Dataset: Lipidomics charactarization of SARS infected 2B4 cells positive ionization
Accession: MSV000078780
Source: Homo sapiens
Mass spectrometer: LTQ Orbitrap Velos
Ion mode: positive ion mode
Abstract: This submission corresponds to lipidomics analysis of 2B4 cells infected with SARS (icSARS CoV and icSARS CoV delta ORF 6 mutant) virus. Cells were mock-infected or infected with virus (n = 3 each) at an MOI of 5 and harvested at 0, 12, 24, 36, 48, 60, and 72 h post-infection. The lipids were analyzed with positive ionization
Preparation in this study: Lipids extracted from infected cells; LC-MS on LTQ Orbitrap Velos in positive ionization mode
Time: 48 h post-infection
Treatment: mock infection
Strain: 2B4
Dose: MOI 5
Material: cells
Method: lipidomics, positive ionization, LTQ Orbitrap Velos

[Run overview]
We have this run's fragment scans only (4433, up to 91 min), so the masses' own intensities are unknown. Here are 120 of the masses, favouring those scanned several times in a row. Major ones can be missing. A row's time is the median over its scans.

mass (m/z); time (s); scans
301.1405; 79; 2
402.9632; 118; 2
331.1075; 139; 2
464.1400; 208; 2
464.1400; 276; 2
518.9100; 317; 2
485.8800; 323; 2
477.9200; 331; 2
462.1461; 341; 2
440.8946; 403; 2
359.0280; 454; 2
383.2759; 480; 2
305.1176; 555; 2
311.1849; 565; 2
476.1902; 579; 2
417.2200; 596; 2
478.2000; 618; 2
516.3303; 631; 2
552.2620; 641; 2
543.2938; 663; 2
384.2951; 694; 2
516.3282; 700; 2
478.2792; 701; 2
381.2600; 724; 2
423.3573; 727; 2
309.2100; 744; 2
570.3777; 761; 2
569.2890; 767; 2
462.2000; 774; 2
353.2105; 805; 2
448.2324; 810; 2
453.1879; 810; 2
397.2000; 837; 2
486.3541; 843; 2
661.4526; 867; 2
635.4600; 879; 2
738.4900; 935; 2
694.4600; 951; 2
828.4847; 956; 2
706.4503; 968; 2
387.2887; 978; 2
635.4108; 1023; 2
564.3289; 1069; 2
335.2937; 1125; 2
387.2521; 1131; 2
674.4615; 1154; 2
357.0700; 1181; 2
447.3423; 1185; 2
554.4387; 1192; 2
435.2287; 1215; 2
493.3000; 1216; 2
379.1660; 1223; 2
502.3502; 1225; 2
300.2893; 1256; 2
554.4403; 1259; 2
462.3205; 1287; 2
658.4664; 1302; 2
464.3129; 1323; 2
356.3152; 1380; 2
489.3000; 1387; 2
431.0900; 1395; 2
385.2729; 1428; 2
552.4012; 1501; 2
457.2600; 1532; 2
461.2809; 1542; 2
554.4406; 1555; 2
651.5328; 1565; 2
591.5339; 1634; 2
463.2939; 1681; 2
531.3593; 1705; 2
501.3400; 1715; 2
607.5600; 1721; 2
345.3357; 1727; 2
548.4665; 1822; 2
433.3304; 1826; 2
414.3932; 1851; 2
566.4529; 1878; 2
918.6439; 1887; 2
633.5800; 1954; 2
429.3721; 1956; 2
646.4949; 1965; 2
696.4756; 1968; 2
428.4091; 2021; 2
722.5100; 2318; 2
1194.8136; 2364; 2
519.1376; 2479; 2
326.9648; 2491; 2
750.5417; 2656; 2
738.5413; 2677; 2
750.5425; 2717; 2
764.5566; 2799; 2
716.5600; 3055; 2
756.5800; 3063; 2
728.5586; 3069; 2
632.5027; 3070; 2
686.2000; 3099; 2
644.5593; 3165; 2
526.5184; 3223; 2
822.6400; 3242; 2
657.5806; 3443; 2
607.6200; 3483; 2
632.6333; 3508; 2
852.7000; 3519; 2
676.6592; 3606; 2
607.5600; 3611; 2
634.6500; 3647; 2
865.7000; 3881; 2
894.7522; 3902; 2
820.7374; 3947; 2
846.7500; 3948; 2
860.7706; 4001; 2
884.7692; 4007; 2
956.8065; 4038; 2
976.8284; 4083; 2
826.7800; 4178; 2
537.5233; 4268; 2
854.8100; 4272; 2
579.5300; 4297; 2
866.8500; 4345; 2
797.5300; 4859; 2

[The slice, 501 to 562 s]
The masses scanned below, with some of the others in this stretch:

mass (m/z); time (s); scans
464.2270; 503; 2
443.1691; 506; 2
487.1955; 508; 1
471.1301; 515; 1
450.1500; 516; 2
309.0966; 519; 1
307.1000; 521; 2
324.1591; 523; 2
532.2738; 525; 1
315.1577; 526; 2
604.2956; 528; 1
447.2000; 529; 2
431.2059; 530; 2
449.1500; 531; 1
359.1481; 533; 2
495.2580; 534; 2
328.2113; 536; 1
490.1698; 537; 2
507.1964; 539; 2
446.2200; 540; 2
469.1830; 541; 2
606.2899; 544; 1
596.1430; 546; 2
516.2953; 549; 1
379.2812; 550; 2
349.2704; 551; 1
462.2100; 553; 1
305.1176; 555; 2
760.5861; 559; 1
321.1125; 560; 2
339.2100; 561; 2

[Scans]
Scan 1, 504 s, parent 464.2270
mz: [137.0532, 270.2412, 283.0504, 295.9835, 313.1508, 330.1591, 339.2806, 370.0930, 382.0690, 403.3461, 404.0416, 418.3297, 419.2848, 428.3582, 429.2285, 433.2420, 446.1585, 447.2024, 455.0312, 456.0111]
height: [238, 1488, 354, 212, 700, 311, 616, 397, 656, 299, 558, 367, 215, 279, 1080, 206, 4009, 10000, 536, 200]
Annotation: Best ion formula, uncertain: C24H34NO8+. Confidence 0.73.
Fragment ions:
- 447.2024 C24H31O8+ (loss of NH3)

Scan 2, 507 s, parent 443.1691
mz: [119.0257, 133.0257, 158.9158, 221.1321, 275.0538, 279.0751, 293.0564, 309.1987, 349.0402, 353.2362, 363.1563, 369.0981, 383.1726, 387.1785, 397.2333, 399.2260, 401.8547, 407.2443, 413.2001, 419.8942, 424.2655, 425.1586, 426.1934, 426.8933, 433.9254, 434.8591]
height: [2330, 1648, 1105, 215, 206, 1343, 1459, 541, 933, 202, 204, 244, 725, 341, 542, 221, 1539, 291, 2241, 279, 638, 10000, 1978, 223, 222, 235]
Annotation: Best ion formula, uncertain: C24H27O8+. Some main peaks are unassigned, so the spectrum may be mixed.

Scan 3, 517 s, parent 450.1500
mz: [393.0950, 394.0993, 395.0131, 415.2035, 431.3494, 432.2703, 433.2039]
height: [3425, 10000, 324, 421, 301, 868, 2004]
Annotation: Candidate ion formulas, none certain: C20H24N3O9+ 0.45. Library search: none.

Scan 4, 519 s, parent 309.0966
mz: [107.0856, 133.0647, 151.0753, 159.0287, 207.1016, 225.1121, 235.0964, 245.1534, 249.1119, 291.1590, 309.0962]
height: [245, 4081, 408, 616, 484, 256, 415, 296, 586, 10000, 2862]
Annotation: Best ion formula, uncertain: C15H17O7+. This scan alone may not settle the call.

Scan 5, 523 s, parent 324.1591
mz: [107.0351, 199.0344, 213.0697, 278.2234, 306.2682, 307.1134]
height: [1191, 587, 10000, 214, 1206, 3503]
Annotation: C20H22NO3+; most likely C20H18O3 as [M+NH4]+. No structure assigned. This scan alone may not settle the call. Confidence 0.80.
Fragment ions:
- 213.0697 C17H9+

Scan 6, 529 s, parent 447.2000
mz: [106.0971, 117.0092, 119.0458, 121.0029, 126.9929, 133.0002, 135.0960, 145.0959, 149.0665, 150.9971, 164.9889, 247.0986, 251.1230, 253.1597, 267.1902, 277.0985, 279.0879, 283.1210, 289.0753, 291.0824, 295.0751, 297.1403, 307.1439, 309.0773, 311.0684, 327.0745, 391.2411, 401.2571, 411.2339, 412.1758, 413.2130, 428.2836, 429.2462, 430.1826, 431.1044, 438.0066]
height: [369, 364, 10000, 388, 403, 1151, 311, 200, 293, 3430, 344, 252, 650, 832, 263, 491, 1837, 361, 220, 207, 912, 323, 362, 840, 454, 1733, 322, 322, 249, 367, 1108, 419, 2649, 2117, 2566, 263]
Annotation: Ion formula C24H31O8+; adduct and structure open. This scan alone may not settle the call. Some main peaks are unassigned, so the spectrum may be mixed.

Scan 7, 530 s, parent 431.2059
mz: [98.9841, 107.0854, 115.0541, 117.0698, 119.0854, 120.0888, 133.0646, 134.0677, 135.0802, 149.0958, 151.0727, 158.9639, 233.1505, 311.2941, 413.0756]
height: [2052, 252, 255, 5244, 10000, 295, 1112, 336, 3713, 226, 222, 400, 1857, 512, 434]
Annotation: Best ion formula, uncertain: C24H31O7+. Confidence 0.63.
Fragment ions:
- 117.0698 C9H9+
- 119.0854 C9H11+
- 133.0646 C9H9O+
- 135.0802 C9H11O+

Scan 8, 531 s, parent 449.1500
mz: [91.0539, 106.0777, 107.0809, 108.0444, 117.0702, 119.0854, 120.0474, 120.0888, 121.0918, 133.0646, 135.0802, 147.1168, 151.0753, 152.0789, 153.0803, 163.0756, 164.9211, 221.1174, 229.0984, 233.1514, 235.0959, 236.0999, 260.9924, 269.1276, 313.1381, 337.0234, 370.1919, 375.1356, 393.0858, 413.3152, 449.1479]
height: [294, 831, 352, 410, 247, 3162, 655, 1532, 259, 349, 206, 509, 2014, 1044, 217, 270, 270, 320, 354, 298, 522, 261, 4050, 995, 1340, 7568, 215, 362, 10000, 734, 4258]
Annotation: Best ion formula, uncertain: C19H31O8P2+. This scan alone may not settle the call. Confidence 0.66.
Possible structures for C19H30O8P2 [M+H]+ (probability):
- CC(C)(C)c1ccc(OP2(=O)OCC3(COP(=O)(O)OC3)CO2)c(C(C)(C)C)c1 (32%)
- other (68%)
Fragment ions:
- 119.0854 C9H11+
- 147.1168 C11H15+
- 151.0753 C9H11O2+
- 235.0959 C13H15O4+
- 260.9924 C5H11O8P2+ (loss of C14H20)
- 337.0234 C11H15O8P2+ (loss of C8H16)
- 393.0858 C15H23O8P2+ (loss of C4H8)
- 449.1479 C19H31O8P2+ (precursor)

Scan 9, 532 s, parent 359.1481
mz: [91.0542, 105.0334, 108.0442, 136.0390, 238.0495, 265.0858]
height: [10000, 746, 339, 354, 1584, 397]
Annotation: C20H23O6+; most likely C20H22O6 as [M+H]+. No structure assigned. Confidence 0.78.
Fragment ions:
- 91.0542 C7H7+
- 105.0334 C7H5O+

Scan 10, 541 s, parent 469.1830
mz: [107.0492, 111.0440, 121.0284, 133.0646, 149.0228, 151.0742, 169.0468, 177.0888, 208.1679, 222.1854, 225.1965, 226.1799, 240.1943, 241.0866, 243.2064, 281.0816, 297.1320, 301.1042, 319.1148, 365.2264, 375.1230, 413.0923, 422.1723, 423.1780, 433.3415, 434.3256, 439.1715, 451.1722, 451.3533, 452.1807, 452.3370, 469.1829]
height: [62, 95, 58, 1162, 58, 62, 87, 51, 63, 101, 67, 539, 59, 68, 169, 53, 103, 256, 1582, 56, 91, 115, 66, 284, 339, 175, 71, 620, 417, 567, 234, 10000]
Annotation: Best ion formula, uncertain: C24H30NaO8+. This scan alone may not settle the call. Confidence 0.70.
Fragment ions:
- 111.0440 C6H7O2+
- 133.0646 C9H9O+
- 169.0468 C6H10NaO4+
- 241.0866 C15H13O3+
- 297.1320 C15H21O6+ (loss of C9H9NaO2)
- 301.1042 C15H18NaO5+ (loss of C9H12O3)
- 319.1148 C15H20NaO6+ (loss of C9H10O2)
- 423.1780 C23H28NaO6+ (loss of CH2O2)
- 439.1715 C23H28NaO7+ (loss of CH2O)
- 451.1722 C24H28NaO7+ (loss of H2O)
- 452.1807 C24H29NaO7+•
- 469.1829 C24H30NaO8+ (precursor)

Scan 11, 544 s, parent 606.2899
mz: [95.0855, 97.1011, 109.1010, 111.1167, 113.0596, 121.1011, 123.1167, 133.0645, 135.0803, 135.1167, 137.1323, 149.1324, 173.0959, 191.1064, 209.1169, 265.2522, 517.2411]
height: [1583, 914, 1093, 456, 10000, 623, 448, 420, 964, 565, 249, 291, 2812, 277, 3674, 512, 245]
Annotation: C31H44NO11+; most likely C31H40O11 as [M+NH4]+. No structure assigned. Confidence 0.79. Class: Benzene and substituted derivatives.
Fragment ions:
- 95.0855 C7H11+
- 97.1011 C7H13+
- 109.1010 C8H13+
- 111.1167 C8H15+
- 113.0596 C6H9O2+
- 121.1011 C9H13+
- 123.1167 C9H15+
- 133.0645 C9H9O+
- 135.0803 C9H11O+
- 135.1167 C10H15+
- 173.0959 C12H13O+
- 209.1169 C12H17O3+
- 265.2522 C18H33O+

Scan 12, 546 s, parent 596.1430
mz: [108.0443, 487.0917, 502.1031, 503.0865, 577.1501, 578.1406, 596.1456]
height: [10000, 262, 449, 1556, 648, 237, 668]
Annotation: Low-mass fragments fit 108.0443 C6H6NO+. Formula: undetermined. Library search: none.

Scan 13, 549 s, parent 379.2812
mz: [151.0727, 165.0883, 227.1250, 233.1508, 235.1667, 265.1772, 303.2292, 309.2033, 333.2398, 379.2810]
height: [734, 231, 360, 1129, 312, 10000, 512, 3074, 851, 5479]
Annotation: Candidate ion formulas, none certain: C21H40NaO4+ 0.22. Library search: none.

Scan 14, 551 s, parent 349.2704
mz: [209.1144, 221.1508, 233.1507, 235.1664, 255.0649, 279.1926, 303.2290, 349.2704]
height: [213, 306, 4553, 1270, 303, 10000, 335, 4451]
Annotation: Candidate ion formulas, none certain: C20H38NaO3+ 0.24. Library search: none.

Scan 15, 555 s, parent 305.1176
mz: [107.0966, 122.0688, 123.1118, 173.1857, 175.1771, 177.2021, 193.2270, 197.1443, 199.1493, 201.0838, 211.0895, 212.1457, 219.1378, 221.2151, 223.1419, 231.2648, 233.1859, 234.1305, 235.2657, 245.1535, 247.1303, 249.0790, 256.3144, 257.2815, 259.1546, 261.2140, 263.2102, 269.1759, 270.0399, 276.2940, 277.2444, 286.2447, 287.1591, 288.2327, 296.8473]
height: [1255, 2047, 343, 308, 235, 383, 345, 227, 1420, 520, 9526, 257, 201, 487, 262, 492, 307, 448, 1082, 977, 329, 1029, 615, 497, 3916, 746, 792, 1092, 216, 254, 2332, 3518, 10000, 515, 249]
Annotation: Ion formula C20H17O3+; adduct and structure open. This scan alone may not settle the call. Some main peaks are unassigned, so the spectrum may be mixed.

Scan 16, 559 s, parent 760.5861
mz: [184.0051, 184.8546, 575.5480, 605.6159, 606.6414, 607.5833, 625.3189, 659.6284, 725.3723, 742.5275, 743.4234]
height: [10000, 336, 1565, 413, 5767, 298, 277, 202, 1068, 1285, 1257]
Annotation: Best ion formula, uncertain: C42H83NO8P+. This scan alone may not settle the call. Some main peaks are unassigned, so the spectrum may be mixed.

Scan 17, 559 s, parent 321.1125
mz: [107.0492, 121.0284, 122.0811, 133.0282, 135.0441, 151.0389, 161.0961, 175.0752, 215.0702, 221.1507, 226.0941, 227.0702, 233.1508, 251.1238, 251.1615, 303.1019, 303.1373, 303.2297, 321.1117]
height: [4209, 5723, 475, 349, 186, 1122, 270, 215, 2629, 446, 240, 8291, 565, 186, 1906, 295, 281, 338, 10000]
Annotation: C20H17O4+; most likely C20H16O4 as [M+H]+. No structure assigned. Confidence 0.89.
Fragment ions:
- 107.0492 C7H7O+
- 121.0284 C7H5O2+
- 133.0282 C8H5O2+ (loss of C12H12O2)
- 151.0389 C8H7O3+ (loss of C12H10O)
- 215.0702 C13H11O3+ (loss of C7H6O)
- 227.0702 C14H11O3+ (loss of C6H6O)
- 321.1117 C20H17O4+ (precursor)

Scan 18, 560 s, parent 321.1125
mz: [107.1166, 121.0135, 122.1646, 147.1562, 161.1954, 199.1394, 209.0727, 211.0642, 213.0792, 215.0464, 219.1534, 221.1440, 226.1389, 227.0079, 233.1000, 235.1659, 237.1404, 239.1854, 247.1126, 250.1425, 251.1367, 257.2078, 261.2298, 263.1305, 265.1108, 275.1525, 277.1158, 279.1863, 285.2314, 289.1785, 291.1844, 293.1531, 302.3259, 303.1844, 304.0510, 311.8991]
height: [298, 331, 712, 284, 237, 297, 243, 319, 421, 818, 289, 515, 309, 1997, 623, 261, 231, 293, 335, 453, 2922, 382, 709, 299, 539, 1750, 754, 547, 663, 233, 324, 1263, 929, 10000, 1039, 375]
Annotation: Ion formula C20H17O4+; adduct and structure open. This scan alone may not settle the call. Some main peaks are unassigned, so the spectrum may be mixed.

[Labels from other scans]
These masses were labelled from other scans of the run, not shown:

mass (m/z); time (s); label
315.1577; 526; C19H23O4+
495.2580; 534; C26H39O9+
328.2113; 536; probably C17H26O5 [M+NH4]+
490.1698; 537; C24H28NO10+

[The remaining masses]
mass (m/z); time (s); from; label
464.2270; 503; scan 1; tentatively C24H34NO8+
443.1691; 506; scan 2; tentatively C24H27O8+ (the spectrum may be mixed)
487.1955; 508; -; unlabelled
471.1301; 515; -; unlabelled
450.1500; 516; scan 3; unlabelled
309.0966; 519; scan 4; tentatively C15H17O7+
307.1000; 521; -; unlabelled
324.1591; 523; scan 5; probably C20H18O3 [M+NH4]+
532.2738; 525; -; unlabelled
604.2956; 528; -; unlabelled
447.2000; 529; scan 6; probably C24H31O8+ (the spectrum may be mixed)
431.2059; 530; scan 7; tentatively C24H31O7+
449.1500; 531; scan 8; tentatively C19H31O8P2+
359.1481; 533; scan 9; probably C20H22O6 [M+H]+
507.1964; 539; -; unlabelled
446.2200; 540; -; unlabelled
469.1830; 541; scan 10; tentatively C24H30NaO8+
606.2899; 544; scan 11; probably C31H40O11 [M+NH4]+
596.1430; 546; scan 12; unlabelled
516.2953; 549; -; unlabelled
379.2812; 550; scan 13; unlabelled
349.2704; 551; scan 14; unlabelled
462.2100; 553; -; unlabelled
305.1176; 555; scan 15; probably C20H17O3+ (the spectrum may be mixed)
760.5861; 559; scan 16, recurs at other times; tentatively C42H83NO8P+ (the spectrum may be mixed) (perhaps background, or a peak's tail)
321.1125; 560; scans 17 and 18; probably C20H16O4 [M+H]+
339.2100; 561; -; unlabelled